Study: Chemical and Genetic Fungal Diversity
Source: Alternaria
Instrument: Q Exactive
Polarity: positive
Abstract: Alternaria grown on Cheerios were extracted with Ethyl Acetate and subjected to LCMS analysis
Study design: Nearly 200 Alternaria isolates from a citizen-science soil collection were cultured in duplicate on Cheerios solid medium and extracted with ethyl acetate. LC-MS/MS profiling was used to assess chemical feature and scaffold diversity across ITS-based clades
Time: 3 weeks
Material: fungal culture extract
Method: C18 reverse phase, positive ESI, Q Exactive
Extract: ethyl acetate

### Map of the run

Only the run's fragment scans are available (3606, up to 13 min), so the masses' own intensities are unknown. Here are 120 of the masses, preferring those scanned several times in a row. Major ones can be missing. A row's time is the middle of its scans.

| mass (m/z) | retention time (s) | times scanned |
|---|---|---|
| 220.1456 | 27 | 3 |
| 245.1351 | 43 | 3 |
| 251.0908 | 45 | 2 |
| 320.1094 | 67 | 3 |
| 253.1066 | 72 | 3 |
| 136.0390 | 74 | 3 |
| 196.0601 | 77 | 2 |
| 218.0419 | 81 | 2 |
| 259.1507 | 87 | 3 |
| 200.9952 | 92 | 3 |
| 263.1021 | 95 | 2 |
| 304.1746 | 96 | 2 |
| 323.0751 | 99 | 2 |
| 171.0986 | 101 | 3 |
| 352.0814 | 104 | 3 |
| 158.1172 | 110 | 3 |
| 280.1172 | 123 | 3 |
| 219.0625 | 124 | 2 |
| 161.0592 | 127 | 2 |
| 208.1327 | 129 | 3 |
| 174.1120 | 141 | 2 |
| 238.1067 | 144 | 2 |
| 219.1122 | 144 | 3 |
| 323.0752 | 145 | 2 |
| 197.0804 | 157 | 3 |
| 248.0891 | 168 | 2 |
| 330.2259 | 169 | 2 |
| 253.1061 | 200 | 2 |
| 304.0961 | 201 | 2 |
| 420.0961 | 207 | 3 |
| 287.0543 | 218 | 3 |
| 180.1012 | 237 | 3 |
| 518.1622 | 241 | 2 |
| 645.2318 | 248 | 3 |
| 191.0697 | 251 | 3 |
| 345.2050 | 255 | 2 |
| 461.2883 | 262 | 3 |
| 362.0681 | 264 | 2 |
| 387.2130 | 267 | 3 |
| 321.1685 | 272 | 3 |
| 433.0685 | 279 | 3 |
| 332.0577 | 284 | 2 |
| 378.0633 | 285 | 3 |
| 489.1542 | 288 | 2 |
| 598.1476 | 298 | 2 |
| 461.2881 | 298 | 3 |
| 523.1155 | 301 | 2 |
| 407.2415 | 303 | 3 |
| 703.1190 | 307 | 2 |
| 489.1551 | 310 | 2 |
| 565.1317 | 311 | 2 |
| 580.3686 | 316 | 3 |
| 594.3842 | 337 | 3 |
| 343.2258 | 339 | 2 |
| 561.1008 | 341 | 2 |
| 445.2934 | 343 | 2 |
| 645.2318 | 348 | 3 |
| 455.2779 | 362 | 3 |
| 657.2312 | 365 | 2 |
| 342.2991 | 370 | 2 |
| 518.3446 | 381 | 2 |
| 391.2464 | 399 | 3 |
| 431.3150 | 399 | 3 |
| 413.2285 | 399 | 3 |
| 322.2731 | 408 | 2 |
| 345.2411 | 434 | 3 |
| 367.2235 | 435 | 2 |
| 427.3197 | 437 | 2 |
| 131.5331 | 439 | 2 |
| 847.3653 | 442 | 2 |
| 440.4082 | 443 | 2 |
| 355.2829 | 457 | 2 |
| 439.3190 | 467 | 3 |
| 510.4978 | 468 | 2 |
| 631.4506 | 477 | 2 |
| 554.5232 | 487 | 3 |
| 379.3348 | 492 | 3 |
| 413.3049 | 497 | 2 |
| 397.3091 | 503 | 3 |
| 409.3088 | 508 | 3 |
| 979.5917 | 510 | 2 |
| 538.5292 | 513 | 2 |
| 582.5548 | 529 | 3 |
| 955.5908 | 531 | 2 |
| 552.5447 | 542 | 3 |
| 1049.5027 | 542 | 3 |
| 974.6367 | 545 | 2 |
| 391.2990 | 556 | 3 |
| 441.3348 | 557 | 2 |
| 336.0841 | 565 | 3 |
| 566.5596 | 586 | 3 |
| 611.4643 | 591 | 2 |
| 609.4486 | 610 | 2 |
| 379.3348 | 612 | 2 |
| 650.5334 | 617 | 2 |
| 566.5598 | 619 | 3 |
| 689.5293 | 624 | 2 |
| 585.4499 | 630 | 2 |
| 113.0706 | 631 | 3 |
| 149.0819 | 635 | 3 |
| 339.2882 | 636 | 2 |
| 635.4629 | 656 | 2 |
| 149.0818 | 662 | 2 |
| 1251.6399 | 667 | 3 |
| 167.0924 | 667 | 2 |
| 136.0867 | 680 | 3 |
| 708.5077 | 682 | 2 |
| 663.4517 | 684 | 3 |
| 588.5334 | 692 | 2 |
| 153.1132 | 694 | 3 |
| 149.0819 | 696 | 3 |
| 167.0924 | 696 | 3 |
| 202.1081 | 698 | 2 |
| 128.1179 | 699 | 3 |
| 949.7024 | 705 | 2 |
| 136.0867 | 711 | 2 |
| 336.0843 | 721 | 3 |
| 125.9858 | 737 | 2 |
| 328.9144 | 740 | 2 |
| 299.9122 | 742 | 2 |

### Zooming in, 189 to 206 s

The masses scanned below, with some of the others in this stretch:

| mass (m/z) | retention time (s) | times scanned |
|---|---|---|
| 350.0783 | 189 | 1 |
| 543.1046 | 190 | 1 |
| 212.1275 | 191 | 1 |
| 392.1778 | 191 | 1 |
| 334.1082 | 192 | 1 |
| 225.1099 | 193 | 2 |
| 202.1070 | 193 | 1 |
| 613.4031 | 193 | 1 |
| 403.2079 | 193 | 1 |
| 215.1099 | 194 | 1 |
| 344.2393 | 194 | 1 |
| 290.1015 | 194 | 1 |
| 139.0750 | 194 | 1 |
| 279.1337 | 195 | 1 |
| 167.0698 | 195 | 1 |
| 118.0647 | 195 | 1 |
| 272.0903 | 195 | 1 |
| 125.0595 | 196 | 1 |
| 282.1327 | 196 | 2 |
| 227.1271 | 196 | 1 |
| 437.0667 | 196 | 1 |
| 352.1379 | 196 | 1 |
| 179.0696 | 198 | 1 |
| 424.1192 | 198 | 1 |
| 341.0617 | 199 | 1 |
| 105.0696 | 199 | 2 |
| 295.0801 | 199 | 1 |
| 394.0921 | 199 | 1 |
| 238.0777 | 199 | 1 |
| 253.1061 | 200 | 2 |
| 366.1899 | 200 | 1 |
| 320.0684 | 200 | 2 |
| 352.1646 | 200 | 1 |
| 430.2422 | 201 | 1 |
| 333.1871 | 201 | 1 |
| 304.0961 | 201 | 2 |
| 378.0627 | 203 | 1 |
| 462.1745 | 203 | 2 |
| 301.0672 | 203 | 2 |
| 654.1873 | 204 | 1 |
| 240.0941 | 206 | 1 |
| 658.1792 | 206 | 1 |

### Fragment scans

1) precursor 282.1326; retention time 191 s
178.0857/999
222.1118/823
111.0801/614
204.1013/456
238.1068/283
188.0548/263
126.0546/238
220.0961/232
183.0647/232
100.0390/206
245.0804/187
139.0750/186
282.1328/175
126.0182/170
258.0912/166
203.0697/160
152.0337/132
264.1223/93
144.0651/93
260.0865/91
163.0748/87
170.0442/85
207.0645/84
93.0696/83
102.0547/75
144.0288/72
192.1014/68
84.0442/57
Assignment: Likely formula C14H19NO5 ([M+H]+, ion C14H20NO5+). (p = 0.94).
Peak assignments: 84.0442: C4H6NO+ loss of C10H14O4; 93.0696: C7H9+ loss of C7H11NO5; 100.0390: C4H6NO2+ loss of C10H14O3; 102.0547: C4H8NO2+ loss of C10H12O3; 111.0801: C7H11O+ loss of C7H9NO4; 126.0182: C5H4NO3+ loss of C9H16O2; 126.0546: C6H8NO2+ loss of C8H12O3; 139.0750: C8H11O2+ loss of C6H9NO3; 144.0288: C5H6NO4+ loss of C9H14O; 144.0651: C6H10NO3+ loss of C8H10O2; 152.0337: C7H6NO3+ loss of C7H14O2; 163.0748: C10H11O2+ loss of C4H9NO3; 170.0442: C7H8NO4+ loss of C7H12O; 178.0857: C10H12NO2+ loss of C4H8O3; 183.0647: C9H11O4+ loss of C5H9NO; 188.0548: C7H10NO5+ loss of C7H10; 192.1014: C11H14NO2+ loss of C3H6O3; 203.0697: C12H11O3+; 204.1013: C12H14NO2+ loss of C2H6O3; 207.0645: C11H11O4+ loss of C3H9NO; 220.0961: C12H14NO3+ loss of C2H6O2; 222.1118: C12H16NO3+ loss of C2H4O2; 238.1068: C12H16NO4+ loss of C2H4O; 264.1223: C14H18NO4+ loss of H2O; 282.1328: C14H20NO5+ (precursor)

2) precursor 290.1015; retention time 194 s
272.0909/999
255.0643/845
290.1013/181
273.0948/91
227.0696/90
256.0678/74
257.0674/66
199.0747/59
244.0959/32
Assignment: The ion is C15H16NO5+. (p = 1.00).
Peak assignments: 199.0747: C13H11O2+ loss of C2H5NO3; 227.0696: C14H11O3+ loss of CH5NO2; 255.0643: C15H11O4+ loss of H2O + NH3; 272.0909: C15H14NO4+ loss of H2O; 290.1013: C15H16NO5+ (precursor)

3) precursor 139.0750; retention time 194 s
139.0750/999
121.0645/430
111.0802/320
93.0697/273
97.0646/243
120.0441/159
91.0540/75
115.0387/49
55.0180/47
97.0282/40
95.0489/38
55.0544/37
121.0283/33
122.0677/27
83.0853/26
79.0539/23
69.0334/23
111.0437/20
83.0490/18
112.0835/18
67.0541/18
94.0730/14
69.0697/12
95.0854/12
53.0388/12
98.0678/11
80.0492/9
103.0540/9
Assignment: The ion is C8H11O2+. (p = 1.00).
Peak assignments: 55.0180: C3H3O+ loss of C5H8O; 55.0544: C4H7+ loss of C4H4O2; 67.0541: C5H7+ loss of C3H4O2; 69.0334: C4H5O+ loss of C4H6O; 79.0539: C6H7+ loss of C2H4O2; 83.0490: C5H7O+ loss of C3H4O; 83.0853: C6H11+ loss of C2O2; 91.0540: C7H7+ loss of CH4O2; 93.0697: C7H9+ loss of CH2O2; 95.0489: C6H7O+ loss of C2H4O; 97.0282: C5H5O2+ loss of C3H6; 97.0646: C6H9O+ loss of C2H2O; 111.0437: C6H7O2+ loss of C2H4; 111.0802: C7H11O+ loss of CO; 121.0645: C8H9O+ loss of H2O; 139.0750: C8H11O2+ (precursor)

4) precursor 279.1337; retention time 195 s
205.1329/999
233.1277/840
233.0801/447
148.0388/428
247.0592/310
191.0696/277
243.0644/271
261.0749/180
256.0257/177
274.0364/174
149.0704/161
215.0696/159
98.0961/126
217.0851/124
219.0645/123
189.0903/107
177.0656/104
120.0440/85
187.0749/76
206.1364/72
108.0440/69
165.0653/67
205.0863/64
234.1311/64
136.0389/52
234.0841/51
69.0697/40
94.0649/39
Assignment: Tentative composition C14H19N2O4+. (p = 0.69).
Peak assignments: 98.0961: C6H12N+ loss of C8H7NO4; 108.0440: C6H6NO+ loss of C8H13NO3; 120.0440: C7H6NO+ loss of C7H13NO3; 136.0389: C7H6NO2+ loss of C7H13NO2; 148.0388: C8H6NO2+ loss of C6H13NO2; 149.0704: C8H9N2O+ loss of C6H10O3; 165.0653: C8H9N2O2+ loss of C6H10O2; 177.0656: C9H9N2O2+ loss of C5H10O2; 187.0749: C12H11O2+ loss of C2H8N2O2; 189.0903: C12H13O2+ loss of C2H6N2O2; 191.0696: C11H11O3+ loss of C3H8N2O; 205.0863: C12H13O3+ loss of C2H6N2O; 205.1329: C12H17N2O+ loss of C2H2O3; 215.0696: C13H11O3+; 217.0851: C13H13O3+ loss of CH6N2O; 219.0645: C12H11O4+ loss of C2H8N2; 233.0801: C13H13O4+ loss of CH6N2; 233.1277: C13H17N2O2+ loss of CH2O2

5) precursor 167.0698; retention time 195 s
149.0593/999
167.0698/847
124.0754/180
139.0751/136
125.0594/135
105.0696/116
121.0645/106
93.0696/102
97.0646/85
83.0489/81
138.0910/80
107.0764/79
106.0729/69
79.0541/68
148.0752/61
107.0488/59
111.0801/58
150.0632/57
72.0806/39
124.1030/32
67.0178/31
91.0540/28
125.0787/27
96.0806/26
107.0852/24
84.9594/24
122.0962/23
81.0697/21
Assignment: The ion is C9H11O3+. (p = 1.00).
Peak assignments: 79.0541: C6H7+ loss of C3H4O3; 83.0489: C5H7O+ loss of C4H4O2; 93.0696: C7H9+ loss of C2H2O3; 97.0646: C6H9O+ loss of C3H2O2; 105.0696: C8H9+ loss of CH2O3; 107.0488: C7H7O+ loss of C2H4O2; 111.0801: C7H11O+ loss of C2O2; 121.0645: C8H9O+ loss of CH2O2; 125.0594: C7H9O2+ loss of C2H2O; 139.0751: C8H11O2+ loss of CO; 149.0593: C9H9O2+ loss of H2O; 167.0698: C9H11O3+ (precursor)

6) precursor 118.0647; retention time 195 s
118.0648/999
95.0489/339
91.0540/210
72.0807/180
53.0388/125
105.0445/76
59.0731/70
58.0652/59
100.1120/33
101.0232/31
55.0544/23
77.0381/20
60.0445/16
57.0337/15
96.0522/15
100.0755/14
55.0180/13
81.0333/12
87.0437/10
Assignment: Tentative composition C8H8N+.

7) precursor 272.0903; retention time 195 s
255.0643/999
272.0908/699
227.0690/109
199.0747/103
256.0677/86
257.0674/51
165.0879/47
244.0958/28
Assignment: The ion is C15H14NO4+. (p = 1.00).
Peak assignments: 199.0747: C13H11O2+ loss of C2H3NO2; 227.0690: C14H11O3+ loss of CH3NO; 255.0643: C15H11O4+ loss of NH3; 272.0908: C15H14NO4+ (precursor)

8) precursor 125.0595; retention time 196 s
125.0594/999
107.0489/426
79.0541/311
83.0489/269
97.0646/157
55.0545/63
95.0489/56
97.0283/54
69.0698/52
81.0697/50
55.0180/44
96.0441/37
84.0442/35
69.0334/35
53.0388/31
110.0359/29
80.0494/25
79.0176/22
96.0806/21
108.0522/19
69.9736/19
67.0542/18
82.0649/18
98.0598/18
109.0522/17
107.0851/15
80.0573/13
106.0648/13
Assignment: The ion is C7H9O2+. (p = 1.00).
Peak assignments: 53.0388: C4H5+ loss of C3H4O2; 55.0180: C3H3O+ loss of C4H6O; 55.0545: C4H7+ loss of C3H2O2; 67.0542: C5H7+ loss of C2H2O2; 69.0334: C4H5O+ loss of C3H4O; 69.0698: C5H9+ loss of C2O2; 79.0176: C5H3O+ loss of C2H6O; 79.0541: C6H7+ loss of CH2O2; 81.0697: C6H9+ loss of CO2; 83.0489: C5H7O+ loss of C2H2O; 95.0489: C6H7O+ loss of CH2O; 97.0283: C5H5O2+ loss of C2H4; 97.0646: C6H9O+ loss of CO; 107.0489: C7H7O+ loss of H2O; 125.0594: C7H9O2+ (precursor)

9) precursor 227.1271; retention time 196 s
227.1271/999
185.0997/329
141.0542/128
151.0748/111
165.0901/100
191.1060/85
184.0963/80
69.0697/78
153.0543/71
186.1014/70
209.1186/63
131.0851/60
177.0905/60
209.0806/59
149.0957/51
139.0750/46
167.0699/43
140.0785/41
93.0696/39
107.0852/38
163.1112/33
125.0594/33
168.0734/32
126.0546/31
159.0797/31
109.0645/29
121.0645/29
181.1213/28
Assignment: Likely formula C12H18O4 ([M+H]+, ion C12H19O4+). (p = 0.98).
Peak assignments: 69.0697: C5H9+ loss of C7H10O4; 93.0696: C7H9+ loss of C5H10O4; 107.0852: C8H11+ loss of C4H8O4; 109.0645: C7H9O+ loss of C5H10O3; 121.0645: C8H9O+ loss of C4H10O3; 125.0594: C7H9O2+ loss of C5H10O2; 131.0851: C10H11+; 139.0750: C8H11O2+ loss of C4H8O2; 141.0542: C7H9O3+ loss of C5H10O; 149.0957: C10H13O+ loss of C2H6O3; 151.0748: C9H11O2+ loss of C3H8O2; 153.0543: C8H9O3+ loss of C4H10O; 159.0797: C11H11O+; 163.1112: C11H15O+ loss of CH2O2 + H2O; 165.0901: C10H13O2+ loss of C2H6O2; 167.0699: C9H11O3+ loss of C3H8O; 177.0905: C11H13O2+; 181.1213: C11H17O2+ loss of CH2O2; 191.1060: C12H15O2+ loss of 2 H2O; 227.1271: C12H19O4+ (precursor)

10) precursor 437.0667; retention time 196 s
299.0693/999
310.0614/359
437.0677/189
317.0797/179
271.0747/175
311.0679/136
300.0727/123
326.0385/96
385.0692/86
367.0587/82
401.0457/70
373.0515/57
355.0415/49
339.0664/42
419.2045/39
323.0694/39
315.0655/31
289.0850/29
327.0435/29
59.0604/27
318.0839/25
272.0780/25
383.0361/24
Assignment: Tentative formulas, best first: C18H18ClN4O5S+, score 0.25.

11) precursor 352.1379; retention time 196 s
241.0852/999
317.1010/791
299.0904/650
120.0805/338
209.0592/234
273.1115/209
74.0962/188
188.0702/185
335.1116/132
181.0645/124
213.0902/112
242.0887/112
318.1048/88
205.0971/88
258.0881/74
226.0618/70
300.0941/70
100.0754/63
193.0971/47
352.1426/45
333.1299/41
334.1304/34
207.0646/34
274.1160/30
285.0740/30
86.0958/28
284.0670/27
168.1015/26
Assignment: The ion is C17H22NO7+. (p = 0.97).
Peak assignments: 181.0645: C13H9O+; 188.0702: C11H10NO2+ loss of C6H12O5; 209.0592: C14H9O2+; 213.0902: C14H13O2+ loss of C3H9NO5; 241.0852: C15H13O3+; 273.1115: C16H17O4+ loss of CH5NO3; 299.0904: C17H15O5+ loss of 2 H2O + NH3; 317.1010: C17H17O6+ loss of H2O + NH3; 335.1116: C17H19O7+ loss of NH3

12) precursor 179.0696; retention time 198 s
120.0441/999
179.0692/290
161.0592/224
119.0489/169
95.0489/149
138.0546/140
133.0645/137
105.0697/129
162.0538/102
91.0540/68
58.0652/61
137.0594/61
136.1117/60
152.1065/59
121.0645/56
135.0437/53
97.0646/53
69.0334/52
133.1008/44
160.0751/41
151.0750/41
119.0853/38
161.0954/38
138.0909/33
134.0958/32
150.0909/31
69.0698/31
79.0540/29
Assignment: Likely formula C10H10O3 ([M+H]+, ion C10H11O3+).

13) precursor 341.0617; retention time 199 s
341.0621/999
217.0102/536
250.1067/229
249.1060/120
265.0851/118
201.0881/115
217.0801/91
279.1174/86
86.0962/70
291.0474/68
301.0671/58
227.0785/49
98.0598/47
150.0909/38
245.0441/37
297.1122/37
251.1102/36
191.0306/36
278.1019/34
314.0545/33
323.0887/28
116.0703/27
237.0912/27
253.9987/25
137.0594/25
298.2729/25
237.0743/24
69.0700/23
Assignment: Low-mass fragments fit 116.0703 C5H10NO2+, 98.0598 C5H8NO+, 86.0962 C5H12N+.

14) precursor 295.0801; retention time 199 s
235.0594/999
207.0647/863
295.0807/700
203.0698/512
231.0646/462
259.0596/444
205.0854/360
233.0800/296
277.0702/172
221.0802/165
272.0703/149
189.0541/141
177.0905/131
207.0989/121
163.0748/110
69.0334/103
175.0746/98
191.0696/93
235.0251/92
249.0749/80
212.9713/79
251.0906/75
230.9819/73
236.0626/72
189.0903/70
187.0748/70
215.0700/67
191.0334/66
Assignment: The ion is C14H15O7+. (p = 0.99).
Peak assignments: 69.0334: C4H5O+; 163.0748: C10H11O2+ loss of C4H4O5; 175.0746: C11H11O2+ loss of C3H4O5; 177.0905: C11H13O2+ loss of C3H2O5; 187.0748: C12H11O2+ loss of C2H4O5; 189.0541: C11H9O3+ loss of C3H6O4; 189.0903: C12H13O2+ loss of C2H2O5; 191.0334: C10H7O4+ loss of C4H8O3; 191.0696: C11H11O3+ loss of C3H4O4; 203.0698: C12H11O3+ loss of C2H4O4; 205.0854: C12H13O3+ loss of C2H2O4; 207.0647: C11H11O4+ loss of C3H4O3; 215.0700: C13H11O3+ loss of CH4O4; 221.0802: C12H13O4+ loss of C2H2O3; 231.0646: C13H11O4+ loss of CH2O2 + H2O; 233.0800: C13H13O4+ loss of CH2O3; 235.0594: C12H11O5+ loss of C2H4O2; 249.0749: C13H13O5+ loss of CH2O2; 251.0906: C13H15O5+ loss of CO2; 259.0596: C14H11O5+ loss of 2 H2O; 277.0702: C14H13O6+ loss of H2O; 295.0807: C14H15O7+ (precursor)

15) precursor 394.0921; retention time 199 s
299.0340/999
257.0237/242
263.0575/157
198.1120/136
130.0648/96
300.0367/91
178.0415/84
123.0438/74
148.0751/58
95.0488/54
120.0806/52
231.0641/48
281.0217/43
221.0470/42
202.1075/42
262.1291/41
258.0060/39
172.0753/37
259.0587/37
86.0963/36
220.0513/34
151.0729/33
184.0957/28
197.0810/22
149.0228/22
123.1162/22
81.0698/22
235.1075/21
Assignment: Likely formula C15H18Cl2N2O5 ([M+NH4]+, ion C15H22Cl2N3O5+). (p = 0.79).
Ranked candidates for C15H18Cl2N2O5 [M+NH4]+: CC(=O)Nc1ccc(C(O)C(COC(C)=O)NC(=O)C(Cl)Cl)cc1 (in silico), p=20%; other, p=80%
Peak assignments: 95.0488: C6H7O+; 120.0806: C8H10N+; 123.0438: C7H7O2+; 130.0648: C9H8N+; 148.0751: C9H10NO+; 178.0415: C10H9ClN+; 198.1120: C10H16NO3+ loss of C5H6Cl2N2O2; 202.1075: C9H16NO4+ loss of C6H6Cl2N2O; 257.0237: C11H11Cl2N2O+ loss of C4H11NO4; 263.0575: C13H12ClN2O2+; 299.0340: C13H13Cl2N2O2+

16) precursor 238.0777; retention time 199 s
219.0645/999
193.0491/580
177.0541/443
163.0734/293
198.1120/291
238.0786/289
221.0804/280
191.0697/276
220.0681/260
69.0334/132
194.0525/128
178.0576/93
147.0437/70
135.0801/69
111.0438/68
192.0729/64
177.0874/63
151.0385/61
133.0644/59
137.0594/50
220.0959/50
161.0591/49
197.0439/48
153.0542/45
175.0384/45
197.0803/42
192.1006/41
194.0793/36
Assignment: [M+H]+ of C12H12O5; best candidate, uncertain: Radicinin, CC=Cc1cc2c(c(=O)o1)C(=O)C(O)C(C)O2. What was isolated is the M+1 isotope of that ion. (p = 0.57)

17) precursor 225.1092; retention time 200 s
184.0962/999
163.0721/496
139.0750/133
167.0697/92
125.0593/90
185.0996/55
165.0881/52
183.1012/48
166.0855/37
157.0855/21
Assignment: Tentative composition C10H18NaO4+. This ion alone may not settle the call. Some main peaks are unassigned, so the spectrum may be mixed.

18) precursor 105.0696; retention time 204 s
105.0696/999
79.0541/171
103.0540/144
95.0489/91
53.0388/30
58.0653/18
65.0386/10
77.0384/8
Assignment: The ion is C8H9+.

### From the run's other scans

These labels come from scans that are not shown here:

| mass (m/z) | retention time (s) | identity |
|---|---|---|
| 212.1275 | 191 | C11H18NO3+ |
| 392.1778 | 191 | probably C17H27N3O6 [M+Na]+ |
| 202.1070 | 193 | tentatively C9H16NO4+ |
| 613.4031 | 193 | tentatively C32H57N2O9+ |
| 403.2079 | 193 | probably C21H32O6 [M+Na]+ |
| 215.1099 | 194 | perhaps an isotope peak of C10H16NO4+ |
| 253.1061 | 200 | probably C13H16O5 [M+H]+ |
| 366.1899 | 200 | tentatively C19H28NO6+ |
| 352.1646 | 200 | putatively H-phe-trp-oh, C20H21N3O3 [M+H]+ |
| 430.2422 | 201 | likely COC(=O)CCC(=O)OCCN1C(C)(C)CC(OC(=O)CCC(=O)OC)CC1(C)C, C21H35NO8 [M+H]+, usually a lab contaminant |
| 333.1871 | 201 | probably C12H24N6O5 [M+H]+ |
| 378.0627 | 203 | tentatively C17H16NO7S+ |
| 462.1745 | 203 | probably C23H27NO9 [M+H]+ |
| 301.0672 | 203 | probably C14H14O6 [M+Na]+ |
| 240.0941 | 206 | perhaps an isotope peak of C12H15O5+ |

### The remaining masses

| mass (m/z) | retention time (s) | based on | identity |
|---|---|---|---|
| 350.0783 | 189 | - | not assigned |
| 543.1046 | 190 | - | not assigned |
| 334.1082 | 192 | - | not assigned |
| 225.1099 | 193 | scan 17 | tentatively C10H18NaO4+ (the spectrum may be mixed) |
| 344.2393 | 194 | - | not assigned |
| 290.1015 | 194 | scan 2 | C15H16NO5+ |
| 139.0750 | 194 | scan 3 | C8H11O2+ |
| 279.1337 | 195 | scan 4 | tentatively C14H19N2O4+ |
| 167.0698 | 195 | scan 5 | C9H11O3+ |
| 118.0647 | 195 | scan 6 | tentatively C8H8N+ |
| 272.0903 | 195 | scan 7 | C15H14NO4+ |
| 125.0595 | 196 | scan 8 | C7H9O2+ |
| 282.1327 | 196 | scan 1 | probably C14H19NO5 [M+H]+ |
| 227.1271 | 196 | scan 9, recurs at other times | probably C12H18O4 [M+H]+ (perhaps background, or a peak's tail) |
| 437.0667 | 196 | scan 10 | not assigned |
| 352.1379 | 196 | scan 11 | C17H22NO7+ |
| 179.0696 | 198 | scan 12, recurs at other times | probably C10H10O3 [M+H]+ (perhaps background, or a peak's tail) |
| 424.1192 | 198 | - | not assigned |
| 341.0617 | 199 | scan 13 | not assigned |
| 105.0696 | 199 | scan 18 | probably C8H9+ |
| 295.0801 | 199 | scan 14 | C14H15O7+ |
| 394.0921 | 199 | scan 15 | probably C15H18Cl2N2O5 [M+NH4]+ |
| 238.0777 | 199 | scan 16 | perhaps an isotope peak of C12H13O5+ |
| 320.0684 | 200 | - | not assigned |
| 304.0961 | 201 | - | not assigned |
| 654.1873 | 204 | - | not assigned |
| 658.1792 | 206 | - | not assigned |